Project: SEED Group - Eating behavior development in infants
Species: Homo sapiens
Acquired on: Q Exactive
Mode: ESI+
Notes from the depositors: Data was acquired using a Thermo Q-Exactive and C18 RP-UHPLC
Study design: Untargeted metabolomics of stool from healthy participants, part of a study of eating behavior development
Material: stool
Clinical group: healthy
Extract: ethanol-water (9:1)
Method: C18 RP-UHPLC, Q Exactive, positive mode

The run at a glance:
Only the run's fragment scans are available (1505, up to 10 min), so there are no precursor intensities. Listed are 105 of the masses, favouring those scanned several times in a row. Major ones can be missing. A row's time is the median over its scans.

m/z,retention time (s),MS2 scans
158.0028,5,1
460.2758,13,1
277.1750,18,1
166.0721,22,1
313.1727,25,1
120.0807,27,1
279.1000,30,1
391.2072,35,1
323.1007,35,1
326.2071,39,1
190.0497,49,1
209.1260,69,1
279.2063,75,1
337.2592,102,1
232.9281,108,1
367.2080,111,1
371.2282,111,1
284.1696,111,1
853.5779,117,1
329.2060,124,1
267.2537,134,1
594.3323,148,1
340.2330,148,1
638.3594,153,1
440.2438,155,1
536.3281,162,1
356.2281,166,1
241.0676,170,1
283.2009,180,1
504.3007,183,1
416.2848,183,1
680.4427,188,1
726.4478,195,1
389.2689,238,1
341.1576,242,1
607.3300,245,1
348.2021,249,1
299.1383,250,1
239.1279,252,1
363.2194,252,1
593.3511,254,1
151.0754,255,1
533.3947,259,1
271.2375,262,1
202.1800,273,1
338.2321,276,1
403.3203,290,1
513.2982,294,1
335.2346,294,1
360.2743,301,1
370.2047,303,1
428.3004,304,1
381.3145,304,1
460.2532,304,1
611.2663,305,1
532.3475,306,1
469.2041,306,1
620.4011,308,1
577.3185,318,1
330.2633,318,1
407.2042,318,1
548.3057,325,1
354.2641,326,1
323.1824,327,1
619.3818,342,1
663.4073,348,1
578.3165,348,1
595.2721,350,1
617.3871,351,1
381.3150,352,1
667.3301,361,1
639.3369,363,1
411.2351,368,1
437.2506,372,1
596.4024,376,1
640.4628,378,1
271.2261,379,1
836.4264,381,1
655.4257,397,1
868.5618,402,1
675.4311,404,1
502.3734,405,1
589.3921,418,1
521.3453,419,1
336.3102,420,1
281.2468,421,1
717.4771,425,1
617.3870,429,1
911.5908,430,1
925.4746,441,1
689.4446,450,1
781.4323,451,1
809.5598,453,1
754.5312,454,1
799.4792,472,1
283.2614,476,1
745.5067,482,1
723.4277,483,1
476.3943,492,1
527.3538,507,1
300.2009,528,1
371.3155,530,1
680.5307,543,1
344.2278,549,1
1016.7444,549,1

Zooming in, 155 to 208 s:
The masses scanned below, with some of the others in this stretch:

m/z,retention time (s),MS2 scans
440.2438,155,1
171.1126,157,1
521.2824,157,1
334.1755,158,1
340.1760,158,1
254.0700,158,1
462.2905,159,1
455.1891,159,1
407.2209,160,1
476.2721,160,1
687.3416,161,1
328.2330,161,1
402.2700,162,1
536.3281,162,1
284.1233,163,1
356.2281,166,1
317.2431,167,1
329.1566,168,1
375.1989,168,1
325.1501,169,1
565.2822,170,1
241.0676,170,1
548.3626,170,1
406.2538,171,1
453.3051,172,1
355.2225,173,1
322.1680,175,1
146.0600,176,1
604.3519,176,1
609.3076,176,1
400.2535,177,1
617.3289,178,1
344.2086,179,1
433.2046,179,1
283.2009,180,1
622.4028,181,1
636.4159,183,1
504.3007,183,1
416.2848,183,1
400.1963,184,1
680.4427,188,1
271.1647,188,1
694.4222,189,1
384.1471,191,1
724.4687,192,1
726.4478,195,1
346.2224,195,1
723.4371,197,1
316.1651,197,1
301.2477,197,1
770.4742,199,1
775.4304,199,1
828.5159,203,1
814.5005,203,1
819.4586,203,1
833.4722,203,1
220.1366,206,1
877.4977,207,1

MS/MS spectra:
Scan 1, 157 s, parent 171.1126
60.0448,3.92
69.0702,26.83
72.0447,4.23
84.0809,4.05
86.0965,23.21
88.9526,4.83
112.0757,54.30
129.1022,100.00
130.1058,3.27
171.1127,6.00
Ion C8H15N2O2+, likely [M+H]+ of C8H14N2O2; structure open. Estimated probability 0.84.
Possible structures for C8H14N2O2 [M+H]+ (probability): CC(=O)NCCCCCN=C=O (in silico), p=16%; 1,5-diazecane-2,4-dione, O=C1CC(=O)NCCCCCN1, p=4%; something else, p=80%
Peak assignments: m/z 69.0702 C5H9+; m/z 72.0447 C3H6NO+; m/z 84.0809 C5H10N+; m/z 86.0965 C5H12N+; m/z 112.0757 C6H10NO+; m/z 129.1022 C6H13N2O+; m/z 171.1127 C8H15N2O2+ (precursor)

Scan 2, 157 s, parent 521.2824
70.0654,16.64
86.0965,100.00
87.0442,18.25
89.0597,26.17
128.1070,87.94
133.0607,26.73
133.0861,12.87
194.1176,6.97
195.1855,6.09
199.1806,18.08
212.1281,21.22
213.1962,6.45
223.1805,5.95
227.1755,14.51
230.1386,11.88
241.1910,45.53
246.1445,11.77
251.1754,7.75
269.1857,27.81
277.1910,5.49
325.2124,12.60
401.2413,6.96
Ion C22H41N4O10+, likely [M+H]+ of C22H40N4O10; structure open. Estimated probability 0.87.
Peak assignments: m/z 70.0654 C4H8N+; m/z 86.0965 C5H12N+; m/z 87.0442 C4H7O2+; m/z 89.0597 C4H9O2+; m/z 128.1070 C7H14NO+; m/z 133.0607 C4H9N2O3+; m/z 194.1176 C11H16NO2+; m/z 195.1855 C12H23N2+; m/z 199.1806 C11H23N2O+; m/z 212.1281 C11H18NO3+; m/z 213.1962 C12H25N2O+; m/z 223.1805 C13H23N2O+; m/z 227.1755 C12H23N2O2+; m/z 230.1386 C11H20NO4+; m/z 241.1910 C13H25N2O2+; m/z 246.1445 C10H20N3O4+; m/z 251.1754 C14H23N2O2+; m/z 269.1857 C14H25N2O3+; m/z 277.1910 C16H25N2O2+; m/z 325.2124 C17H29N2O4+

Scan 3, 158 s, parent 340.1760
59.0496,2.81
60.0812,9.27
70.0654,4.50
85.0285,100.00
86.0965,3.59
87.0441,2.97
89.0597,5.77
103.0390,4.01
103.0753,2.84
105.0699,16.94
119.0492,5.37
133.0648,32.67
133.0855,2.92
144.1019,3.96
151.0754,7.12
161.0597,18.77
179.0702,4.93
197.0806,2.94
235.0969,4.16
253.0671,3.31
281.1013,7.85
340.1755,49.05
Ion formula C17H26NO6+; adduct and structure open. Estimated probability 1.00. Likely class: Fatty Acyls.
Peak assignments: m/z 60.0812 C3H10N+; m/z 70.0654 C4H8N+; m/z 85.0285 C4H5O2+; m/z 89.0597 C4H9O2+; m/z 103.0390 C4H7O3+; m/z 105.0699 C8H9+; m/z 119.0492 C8H7O+; m/z 133.0648 C9H9O+; m/z 151.0754 C9H11O2+; m/z 161.0597 C10H9O2+; m/z 179.0702 C10H11O3+; m/z 235.0969 C13H15O4+; m/z 281.1013 C14H17O6+; m/z 340.1755 C17H26NO6+ (precursor)

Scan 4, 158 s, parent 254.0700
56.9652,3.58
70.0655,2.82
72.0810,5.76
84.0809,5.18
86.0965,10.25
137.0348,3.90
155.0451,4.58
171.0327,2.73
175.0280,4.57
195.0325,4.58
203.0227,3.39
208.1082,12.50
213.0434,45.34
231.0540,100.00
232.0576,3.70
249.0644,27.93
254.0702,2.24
Likely metal adduct ion. Estimated probability 0.73.

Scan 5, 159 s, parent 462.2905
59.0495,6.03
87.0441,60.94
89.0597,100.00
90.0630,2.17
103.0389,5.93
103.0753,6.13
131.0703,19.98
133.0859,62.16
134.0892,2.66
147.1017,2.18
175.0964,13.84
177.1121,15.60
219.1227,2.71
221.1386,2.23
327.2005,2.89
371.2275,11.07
Tentatively OCCOCCOCCOCCOCCOCCOCCOCCOCCOCO or a related isomer (C19H40O11, [M+NH4]+). Estimated probability 0.51.
Peak assignments: m/z 59.0495 C3H7O+; m/z 87.0441 C4H7O2+; m/z 89.0597 C4H9O2+; m/z 103.0389 C4H7O3+; m/z 103.0753 C5H11O2+; m/z 131.0703 C6H11O3+; m/z 175.0964 C8H15O4+; m/z 177.1121 C8H17O4+; m/z 371.2275 C16H35O9+

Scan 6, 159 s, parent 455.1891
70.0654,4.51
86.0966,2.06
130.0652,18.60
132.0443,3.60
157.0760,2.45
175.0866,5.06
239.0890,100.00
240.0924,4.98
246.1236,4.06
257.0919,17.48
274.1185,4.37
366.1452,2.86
Ion formula probably C23H27N4O6+. This scan alone may not settle the call. Estimated probability 0.70.
Peak assignments: m/z 70.0654 C4H8N+; m/z 130.0652 C9H8N+; m/z 175.0866 C10H11N2O+; m/z 239.0890 C10H13N3O4+•; m/z 246.1236 C13H16N3O2+; m/z 257.0919 C14H13N2O3+; m/z 274.1185 C14H16N3O3+

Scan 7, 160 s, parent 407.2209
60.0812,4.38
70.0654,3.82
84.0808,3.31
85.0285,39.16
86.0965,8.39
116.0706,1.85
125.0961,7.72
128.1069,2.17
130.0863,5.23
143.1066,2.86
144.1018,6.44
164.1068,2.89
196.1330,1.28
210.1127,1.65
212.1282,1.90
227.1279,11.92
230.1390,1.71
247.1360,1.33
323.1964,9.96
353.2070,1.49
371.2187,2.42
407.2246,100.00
Low-mass fragments fit 144.1018 C7H14NO2+, 143.1066 C8H15O2+, 130.0863 C6H12NO2+, 125.0961 C8H13O+, 86.0965 C5H12N+, 85.0285 C4H5O2+, 84.0808 C5H10N+, 70.0654 C4H8N+, 60.0812 C3H10N+. Commonly read as 86.0965 (leucine or isoleucine immonium), 85.0285 (the acylcarnitine marker), though other structures fit. Formula candidates: C18H35N2O6S+, score 0.33.

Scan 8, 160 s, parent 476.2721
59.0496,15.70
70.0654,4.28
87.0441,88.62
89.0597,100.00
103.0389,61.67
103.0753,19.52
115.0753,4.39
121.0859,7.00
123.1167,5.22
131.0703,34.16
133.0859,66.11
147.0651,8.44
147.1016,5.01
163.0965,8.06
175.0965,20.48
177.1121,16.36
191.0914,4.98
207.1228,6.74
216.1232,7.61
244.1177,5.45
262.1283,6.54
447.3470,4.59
Ion C19H42NO12+, likely [M+NH4]+ of C19H38O12; structure open. Estimated probability 0.80.
Peak assignments: m/z 59.0496 C3H7O+; m/z 87.0441 C4H7O2+; m/z 89.0597 C4H9O2+; m/z 103.0389 C4H7O3+; m/z 103.0753 C5H11O2+; m/z 115.0753 C6H11O2+; m/z 121.0859 C5H13O3+; m/z 123.1167 C9H15+; m/z 131.0703 C6H11O3+; m/z 147.0651 C6H11O4+; m/z 147.1016 C7H15O3+; m/z 163.0965 C7H15O4+; m/z 175.0965 C8H15O4+; m/z 177.1121 C8H17O4+; m/z 191.0914 C8H15O5+; m/z 207.1228 C9H19O5+; m/z 216.1232 C10H18NO4+; m/z 244.1177 C11H18NO5+

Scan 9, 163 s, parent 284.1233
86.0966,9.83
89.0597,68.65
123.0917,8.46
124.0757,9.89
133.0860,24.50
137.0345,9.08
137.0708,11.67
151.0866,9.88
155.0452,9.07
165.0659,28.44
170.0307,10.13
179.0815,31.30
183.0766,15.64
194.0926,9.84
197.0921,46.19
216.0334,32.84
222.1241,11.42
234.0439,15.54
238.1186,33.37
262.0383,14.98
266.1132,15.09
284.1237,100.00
Ion C12H18N3O5+, likely [M+H]+ of C12H17N3O5; structure open. Estimated probability 0.95. Likely class: Carboxylic acids and derivatives.
Peak assignments: m/z 86.0966 C5H12N+; m/z 89.0597 C4H9O2+; m/z 123.0917 C7H11N2+; m/z 124.0757 C7H10NO+; m/z 137.0345 C6H5N2O2+; m/z 137.0708 C7H9N2O+; m/z 151.0866 C8H11N2O+; m/z 155.0452 C6H7N2O3+; m/z 165.0659 C8H9N2O2+; m/z 179.0815 C9H11N2O2+; m/z 183.0766 C8H11N2O3+; m/z 194.0926 C9H12N3O2+; m/z 197.0921 C9H13N2O3+; m/z 222.1241 C11H16N3O2+; m/z 238.1186 C11H16N3O3+; m/z 266.1132 C12H16N3O4+; m/z 284.1237 C12H18N3O5+ (precursor)

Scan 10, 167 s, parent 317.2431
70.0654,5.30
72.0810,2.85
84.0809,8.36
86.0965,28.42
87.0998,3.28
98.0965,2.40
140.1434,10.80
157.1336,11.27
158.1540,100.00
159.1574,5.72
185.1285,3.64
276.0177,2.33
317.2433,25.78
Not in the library, but it fragments like Thr-Ile (CCC(C)C(NC(=O)C(N)C(C)O)C(=O)O) offset by +84.0939 = +C6H12. Likely C16H32N2O4, observed as [M+H]+. The formula is firmer than the structure.
Peak assignments: m/z 70.0654 C4H8N+; m/z 72.0810 C4H10N+; m/z 84.0809 C5H10N+; m/z 86.0965 C5H12N+; m/z 140.1434 C9H18N+; m/z 158.1540 C9H20NO+; m/z 317.2433 C16H33N2O4+ (precursor)

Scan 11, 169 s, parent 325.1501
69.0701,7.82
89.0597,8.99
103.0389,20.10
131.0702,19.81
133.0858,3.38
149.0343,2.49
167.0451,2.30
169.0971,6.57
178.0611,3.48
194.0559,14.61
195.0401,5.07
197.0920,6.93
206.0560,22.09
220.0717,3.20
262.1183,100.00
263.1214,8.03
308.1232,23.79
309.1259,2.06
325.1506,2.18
Ion formula C14H21N4O5+; adduct and structure open. Estimated probability 0.97. Likely class: Carboxylic acids and derivatives.
Peak assignments: m/z 69.0701 C5H9+; m/z 89.0597 C4H9O2+; m/z 103.0389 C4H7O3+; m/z 131.0702 C6H11O3+; m/z 169.0971 C8H13N2O2+; m/z 194.0559 C8H8N3O3+; m/z 195.0401 C8H7N2O4+; m/z 197.0920 C9H13N2O3+; m/z 206.0560 C9H8N3O3+; m/z 262.1183 C13H16N3O3+; m/z 308.1232 C14H18N3O5+; m/z 325.1506 C14H21N4O5+ (precursor)

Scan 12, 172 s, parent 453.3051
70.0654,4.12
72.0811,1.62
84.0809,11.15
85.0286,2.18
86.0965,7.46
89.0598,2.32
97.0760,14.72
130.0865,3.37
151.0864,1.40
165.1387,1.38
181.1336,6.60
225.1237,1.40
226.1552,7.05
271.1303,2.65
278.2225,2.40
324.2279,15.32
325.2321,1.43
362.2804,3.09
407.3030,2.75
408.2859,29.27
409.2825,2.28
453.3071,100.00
Low-mass fragments fit 130.0865 C6H12NO2+, 97.0760 C5H9N2+, 89.0598 C4H9O2+, 86.0965 C5H12N+, 85.0286 C4H5O2+, 84.0809 C5H10N+, 72.0811 C4H10N+, 70.0654 C4H8N+. Commonly read as 86.0965 (leucine or isoleucine immonium), 84.0809 (lysine or pipecolate immonium), though other structures fit. Formula candidates: C23H41N4O5+, score 0.24.

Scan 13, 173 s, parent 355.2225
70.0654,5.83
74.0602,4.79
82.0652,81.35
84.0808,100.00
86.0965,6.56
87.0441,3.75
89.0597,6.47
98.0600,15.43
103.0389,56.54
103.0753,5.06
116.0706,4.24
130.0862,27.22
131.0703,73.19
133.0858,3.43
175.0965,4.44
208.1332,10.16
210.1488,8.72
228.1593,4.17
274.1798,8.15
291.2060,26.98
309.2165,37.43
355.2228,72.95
Ion formula probably C18H31N2O5+. This ion alone may not settle the call. Estimated probability 0.86.
Peak assignments: m/z 70.0654 C4H8N+; m/z 74.0602 C3H8NO+; m/z 82.0652 C5H8N+; m/z 84.0808 C5H10N+; m/z 86.0965 C5H12N+; m/z 98.0600 C5H8NO+; m/z 103.0389 C4H7O3+; m/z 103.0753 C5H11O2+; m/z 116.0706 C5H10NO2+; m/z 130.0862 C6H12NO2+; m/z 131.0703 C6H11O3+; m/z 175.0965 C8H15O4+; m/z 208.1332 C12H18NO2+; m/z 210.1488 C12H20NO2+; m/z 228.1593 C12H22NO3+; m/z 274.1798 C17H24NO2+; m/z 291.2060 C17H27N2O2+; m/z 309.2165 C17H29N2O3+; m/z 355.2228 C18H31N2O5+ (precursor)

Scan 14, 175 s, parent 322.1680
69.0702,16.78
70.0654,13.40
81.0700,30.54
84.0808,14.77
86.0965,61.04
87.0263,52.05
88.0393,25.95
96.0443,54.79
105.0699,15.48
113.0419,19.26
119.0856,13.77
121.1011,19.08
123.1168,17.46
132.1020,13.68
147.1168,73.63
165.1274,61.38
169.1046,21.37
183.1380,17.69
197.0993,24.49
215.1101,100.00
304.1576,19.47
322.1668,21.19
Ion C14H28NO5S+, likely [M+H]+ of C14H27NO5S; structure open. Estimated probability 0.94. Likely class: Carboxylic acids and derivatives.
Peak assignments: m/z 69.0702 C5H9+; m/z 70.0654 C4H8N+; m/z 81.0700 C6H9+; m/z 84.0808 C5H10N+; m/z 86.0965 C5H12N+; m/z 87.0263 C4H7S+; m/z 88.0393 C3H6NO2+; m/z 96.0443 C5H6NO+; m/z 105.0699 C8H9+; m/z 113.0419 C6H9S+; m/z 119.0856 C9H11+; m/z 121.1011 C9H13+; m/z 123.1168 C9H15+; m/z 132.1020 C6H14NO2+; m/z 147.1168 C11H15+; m/z 165.1274 C11H17O+; m/z 169.1046 C10H17S+; m/z 183.1380 C11H19O2+; m/z 197.0993 C11H17OS+; m/z 215.1101 C11H19O2S+; m/z 304.1576 C14H26NO4S+; m/z 322.1668 C14H28NO5S+ (precursor)

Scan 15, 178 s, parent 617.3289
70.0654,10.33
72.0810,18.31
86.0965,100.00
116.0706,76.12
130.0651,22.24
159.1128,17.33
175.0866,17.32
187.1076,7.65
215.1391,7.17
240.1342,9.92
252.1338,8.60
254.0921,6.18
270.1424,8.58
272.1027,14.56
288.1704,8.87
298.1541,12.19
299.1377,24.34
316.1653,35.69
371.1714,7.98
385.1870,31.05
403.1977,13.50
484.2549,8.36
Ion C30H45N6O8+, likely [M+H]+ of C30H44N6O8; structure open. Estimated probability 0.93. Likely class: Carboxylic acids and derivatives.
Peak assignments: m/z 70.0654 C4H8N+; m/z 72.0810 C4H10N+; m/z 86.0965 C5H12N+; m/z 116.0706 C5H10NO2+; m/z 130.0651 C9H8N+; m/z 159.1128 C7H15N2O2+; m/z 175.0866 C10H11N2O+; m/z 187.1076 C8H15N2O3+; m/z 215.1391 C10H19N2O3+; m/z 240.1342 C11H18N3O3+; m/z 252.1338 C12H18N3O3+; m/z 254.0921 C14H12N3O2+; m/z 272.1027 C14H14N3O3+; m/z 288.1704 C16H22N3O2+; m/z 298.1541 C17H20N3O2+; m/z 316.1653 C17H22N3O3+; m/z 403.1977 C20H27N4O5+; m/z 484.2549 C25H34N5O5+

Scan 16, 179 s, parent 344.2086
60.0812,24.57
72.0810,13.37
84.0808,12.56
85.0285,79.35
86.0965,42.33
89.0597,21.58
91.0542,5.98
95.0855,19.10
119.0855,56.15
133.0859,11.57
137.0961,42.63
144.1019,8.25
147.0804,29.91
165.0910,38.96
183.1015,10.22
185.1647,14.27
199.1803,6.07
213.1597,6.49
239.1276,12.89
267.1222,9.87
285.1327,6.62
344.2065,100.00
Ion C17H30NO6+, likely [M+H]+ of C17H29NO6; structure open. Estimated probability 0.94.
Peak assignments: m/z 60.0812 C3H10N+; m/z 72.0810 C4H10N+; m/z 84.0808 C5H10N+; m/z 85.0285 C4H5O2+; m/z 86.0965 C5H12N+; m/z 89.0597 C4H9O2+; m/z 91.0542 C7H7+; m/z 95.0855 C7H11+; m/z 119.0855 C9H11+; m/z 137.0961 C9H13O+; m/z 144.1019 C7H14NO2+; m/z 147.0804 C10H11O+; m/z 165.0910 C10H13O2+; m/z 183.1015 C10H15O3+; m/z 239.1276 C13H19O4+; m/z 267.1222 C14H19O5+; m/z 285.1327 C14H21O6+; m/z 344.2065 C17H30NO6+ (precursor)

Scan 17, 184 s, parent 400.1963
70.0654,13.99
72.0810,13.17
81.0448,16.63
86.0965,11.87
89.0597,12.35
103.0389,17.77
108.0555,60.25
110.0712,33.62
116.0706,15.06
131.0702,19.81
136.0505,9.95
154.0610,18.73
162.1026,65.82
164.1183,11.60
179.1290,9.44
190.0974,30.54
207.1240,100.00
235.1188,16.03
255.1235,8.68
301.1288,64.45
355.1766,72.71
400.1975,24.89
Ion formula probably C20H26N5O4+. Estimated probability 0.58.
Possible structures for C20H25N5O4 [M+H]+ (probability): NC(Cc1cnc[nH]1)C(=O)N1CCCC1C(=O)NC(Cc1ccccc1)C(=O)O, p=38%; O=C(O)C(Cc1ccccc1)NC(=O)C(Cc1cnc[nH]1)NC(=O)C1CCCN1, p=8%; something else, p=54%
Peak assignments: m/z 70.0654 C4H8N+; m/z 72.0810 C4H10N+; m/z 81.0448 C4H5N2+; m/z 86.0965 C5H12N+; m/z 103.0389 C4H7O3+; m/z 108.0555 C5H6N3+; m/z 110.0712 C5H8N3+; m/z 116.0706 C5H10NO2+; m/z 131.0702 C6H11O3+; m/z 136.0505 C6H6N3O+; m/z 154.0610 C6H8N3O2+; m/z 162.1026 C9H12N3+; m/z 164.1183 C9H14N3+; m/z 179.1290 C9H15N4+; m/z 190.0974 C10H12N3O+; m/z 207.1240 C10H15N4O+; m/z 235.1188 C11H15N4O2+; m/z 255.1235 C14H15N4O+; m/z 301.1288 C15H17N4O3+; m/z 355.1766 C19H23N4O3+; m/z 400.1975 C20H26N5O4+ (precursor)

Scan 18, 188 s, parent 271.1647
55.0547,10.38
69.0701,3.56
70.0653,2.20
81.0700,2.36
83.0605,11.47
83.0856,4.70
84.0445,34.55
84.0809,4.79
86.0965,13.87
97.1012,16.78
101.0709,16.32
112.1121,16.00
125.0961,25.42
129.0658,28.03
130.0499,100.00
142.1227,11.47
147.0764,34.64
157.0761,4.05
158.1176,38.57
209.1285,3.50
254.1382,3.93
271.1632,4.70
Ion C13H23N2O4+, likely [M+H]+ of C13H22N2O4; structure open. Estimated probability 0.90. Likely class: Carboxylic acids and derivatives.
Peak assignments: m/z 55.0547 C4H7+; m/z 83.0605 C4H7N2+; m/z 83.0856 C6H11+; m/z 84.0445 C4H6NO+; m/z 84.0809 C5H10N+; m/z 86.0965 C5H12N+; m/z 97.1012 C7H13+; m/z 101.0709 C4H9N2O+; m/z 112.1121 C7H14N+; m/z 125.0961 C8H13O+; m/z 129.0658 C5H9N2O2+; m/z 130.0499 C5H8NO3+; m/z 142.1227 C8H16NO+; m/z 147.0764 C5H11N2O3+; m/z 157.0761 C10H9N2+; m/z 158.1176 C8H16NO2+; m/z 271.1632 C13H23N2O4+ (precursor)

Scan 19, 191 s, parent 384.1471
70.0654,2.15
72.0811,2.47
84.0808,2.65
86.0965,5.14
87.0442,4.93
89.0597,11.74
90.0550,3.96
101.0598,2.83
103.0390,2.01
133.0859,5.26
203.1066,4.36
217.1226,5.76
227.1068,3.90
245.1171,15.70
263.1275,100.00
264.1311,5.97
Ion formula C18H26NO6S+; adduct and structure open. Estimated probability 0.94.
Peak assignments: m/z 86.0965 C5H12N+; m/z 87.0442 C4H7O2+; m/z 89.0597 C4H9O2+; m/z 203.1066 C13H15O2+; m/z 217.1226 C14H17O2+; m/z 245.1171 C15H17O3+; m/z 263.1275 C15H19O4+

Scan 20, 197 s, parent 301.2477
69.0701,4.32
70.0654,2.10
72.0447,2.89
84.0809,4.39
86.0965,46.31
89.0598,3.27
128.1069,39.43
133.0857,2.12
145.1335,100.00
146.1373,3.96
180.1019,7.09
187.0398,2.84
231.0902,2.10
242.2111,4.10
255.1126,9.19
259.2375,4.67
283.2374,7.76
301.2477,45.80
Ion C16H33N2O3+, likely [M+H]+ of C16H32N2O3; structure open. Estimated probability 0.91.
Possible structures for C16H32N2O3 [M+H]+ (probability): CCCCCCC(O)CC(=O)NCCCCCNC(C)=O (in silico), p=11%; something else, p=89%
Peak assignments: m/z 69.0701 C5H9+; m/z 84.0809 C5H10N+; m/z 86.0965 C5H12N+; m/z 128.1069 C7H14NO+; m/z 145.1335 C7H17N2O+; m/z 242.2111 C14H28NO2+; m/z 259.2375 C14H31N2O2+; m/z 283.2374 C16H31N2O2+; m/z 301.2477 C16H33N2O3+ (precursor)

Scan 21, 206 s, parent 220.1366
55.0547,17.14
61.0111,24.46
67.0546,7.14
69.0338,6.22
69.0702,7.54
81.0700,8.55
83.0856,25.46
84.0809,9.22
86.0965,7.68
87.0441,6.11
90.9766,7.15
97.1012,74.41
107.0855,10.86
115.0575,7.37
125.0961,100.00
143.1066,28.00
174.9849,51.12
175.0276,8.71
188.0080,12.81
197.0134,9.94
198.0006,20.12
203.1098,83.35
Ion formula C10H22NO2S+; adduct and structure open. Estimated probability 0.96.
Peak assignments: m/z 55.0547 C4H7+; m/z 61.0111 C2H5S+; m/z 67.0546 C5H7+; m/z 69.0338 C4H5O+; m/z 69.0702 C5H9+; m/z 81.0700 C6H9+; m/z 83.0856 C6H11+; m/z 84.0809 C5H10N+; m/z 86.0965 C5H12N+; m/z 87.0441 C4H7O2+; m/z 97.1012 C7H13+; m/z 107.0855 C8H11+; m/z 115.0575 C6H11S+; m/z 125.0961 C8H13O+; m/z 143.1066 C8H15O2+; m/z 203.1098 C10H19O2S+

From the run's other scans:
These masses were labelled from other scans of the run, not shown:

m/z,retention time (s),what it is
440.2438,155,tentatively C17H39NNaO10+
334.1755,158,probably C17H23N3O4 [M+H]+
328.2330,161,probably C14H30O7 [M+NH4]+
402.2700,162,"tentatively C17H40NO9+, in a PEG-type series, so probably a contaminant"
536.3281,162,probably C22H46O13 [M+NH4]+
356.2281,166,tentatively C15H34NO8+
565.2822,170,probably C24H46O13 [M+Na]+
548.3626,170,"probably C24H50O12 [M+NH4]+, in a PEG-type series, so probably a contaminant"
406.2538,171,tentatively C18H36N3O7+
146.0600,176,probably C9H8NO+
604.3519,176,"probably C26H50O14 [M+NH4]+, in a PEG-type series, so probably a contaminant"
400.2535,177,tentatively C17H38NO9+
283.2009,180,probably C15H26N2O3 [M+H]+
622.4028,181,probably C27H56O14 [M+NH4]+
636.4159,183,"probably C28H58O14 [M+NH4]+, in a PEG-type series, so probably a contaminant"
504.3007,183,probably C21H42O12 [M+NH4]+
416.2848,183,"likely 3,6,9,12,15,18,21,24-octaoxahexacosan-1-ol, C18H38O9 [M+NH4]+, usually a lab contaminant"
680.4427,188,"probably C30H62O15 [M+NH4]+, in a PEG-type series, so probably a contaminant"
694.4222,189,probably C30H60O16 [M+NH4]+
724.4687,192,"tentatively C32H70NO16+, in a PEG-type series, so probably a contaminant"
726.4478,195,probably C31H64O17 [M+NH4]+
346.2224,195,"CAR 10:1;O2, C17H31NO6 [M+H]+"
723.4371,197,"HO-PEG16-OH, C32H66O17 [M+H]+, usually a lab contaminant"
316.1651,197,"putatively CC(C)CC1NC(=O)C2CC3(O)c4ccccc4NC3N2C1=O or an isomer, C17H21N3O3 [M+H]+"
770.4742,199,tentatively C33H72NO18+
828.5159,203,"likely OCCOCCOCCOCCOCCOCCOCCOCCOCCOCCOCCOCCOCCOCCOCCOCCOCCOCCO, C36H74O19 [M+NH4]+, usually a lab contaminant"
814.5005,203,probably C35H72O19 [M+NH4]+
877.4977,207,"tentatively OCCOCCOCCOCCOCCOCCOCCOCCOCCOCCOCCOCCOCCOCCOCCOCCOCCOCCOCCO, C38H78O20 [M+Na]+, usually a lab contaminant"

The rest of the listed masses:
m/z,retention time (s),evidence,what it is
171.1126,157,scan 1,probably C8H14N2O2 [M+H]+
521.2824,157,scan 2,probably C22H40N4O10 [M+H]+
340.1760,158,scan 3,C17H26NO6+
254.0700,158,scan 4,probably a metal adduct ion
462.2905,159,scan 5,"tentatively OCCOCCOCCOCCOCCOCCOCCOCCOCCOCO or an isomer, C19H40O11 [M+NH4]+, usually a lab contaminant"
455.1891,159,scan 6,tentatively C23H27N4O6+
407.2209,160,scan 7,unassigned
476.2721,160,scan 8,probably C19H38O12 [M+NH4]+
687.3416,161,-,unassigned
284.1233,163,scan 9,probably C12H17N3O5 [M+H]+
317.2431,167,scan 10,probably C16H32N2O4 [M+H]+
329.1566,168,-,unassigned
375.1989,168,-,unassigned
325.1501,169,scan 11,C14H21N4O5+
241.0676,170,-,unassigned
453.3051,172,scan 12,unassigned
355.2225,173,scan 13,tentatively C18H31N2O5+
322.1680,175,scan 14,probably C14H27NO5S [M+H]+
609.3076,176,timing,"probably [M+Na]+ of the molecule that gives 604.3519 (C26H50O14), in a PEG-type series, so probably a contaminant"
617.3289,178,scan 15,probably C30H44N6O8 [M+H]+
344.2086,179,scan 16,probably C17H29NO6 [M+H]+
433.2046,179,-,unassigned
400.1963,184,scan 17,tentatively C20H26N5O4+
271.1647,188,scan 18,probably C13H22N2O4 [M+H]+
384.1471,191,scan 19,C18H26NO6S+
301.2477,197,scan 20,probably C16H32N2O3 [M+H]+
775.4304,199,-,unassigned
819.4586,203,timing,probably [M+Na]+ of the molecule that gives 814.5005 (C35H72O19)
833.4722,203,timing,"probably [M+Na]+ of the molecule that gives 828.5159 (C36H74O19), usually a lab contaminant"
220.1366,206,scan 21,C10H22NO2S+

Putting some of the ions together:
- At 176 s, 2 masses probably come from one molecule, C26H50O14, in a PEG-type series, so probably a contaminant: 604.3519 [M+NH4]+ and 609.3076 [M+Na]+.
- At 203 s, 2 masses probably come from one molecule, likely OCCOCCOCCOCCOCCOCCOCCOCCOCCOCCOCCOCCOCCOCCOCCOCCOCCOCCO (C36H74O19), usually a lab contaminant: 828.5159 [M+NH4]+ and 833.4722 [M+Na]+.
- At 203 s, 2 masses probably come from one molecule, C35H72O19: 814.5005 [M+NH4]+ and 819.4586 [M+Na]+.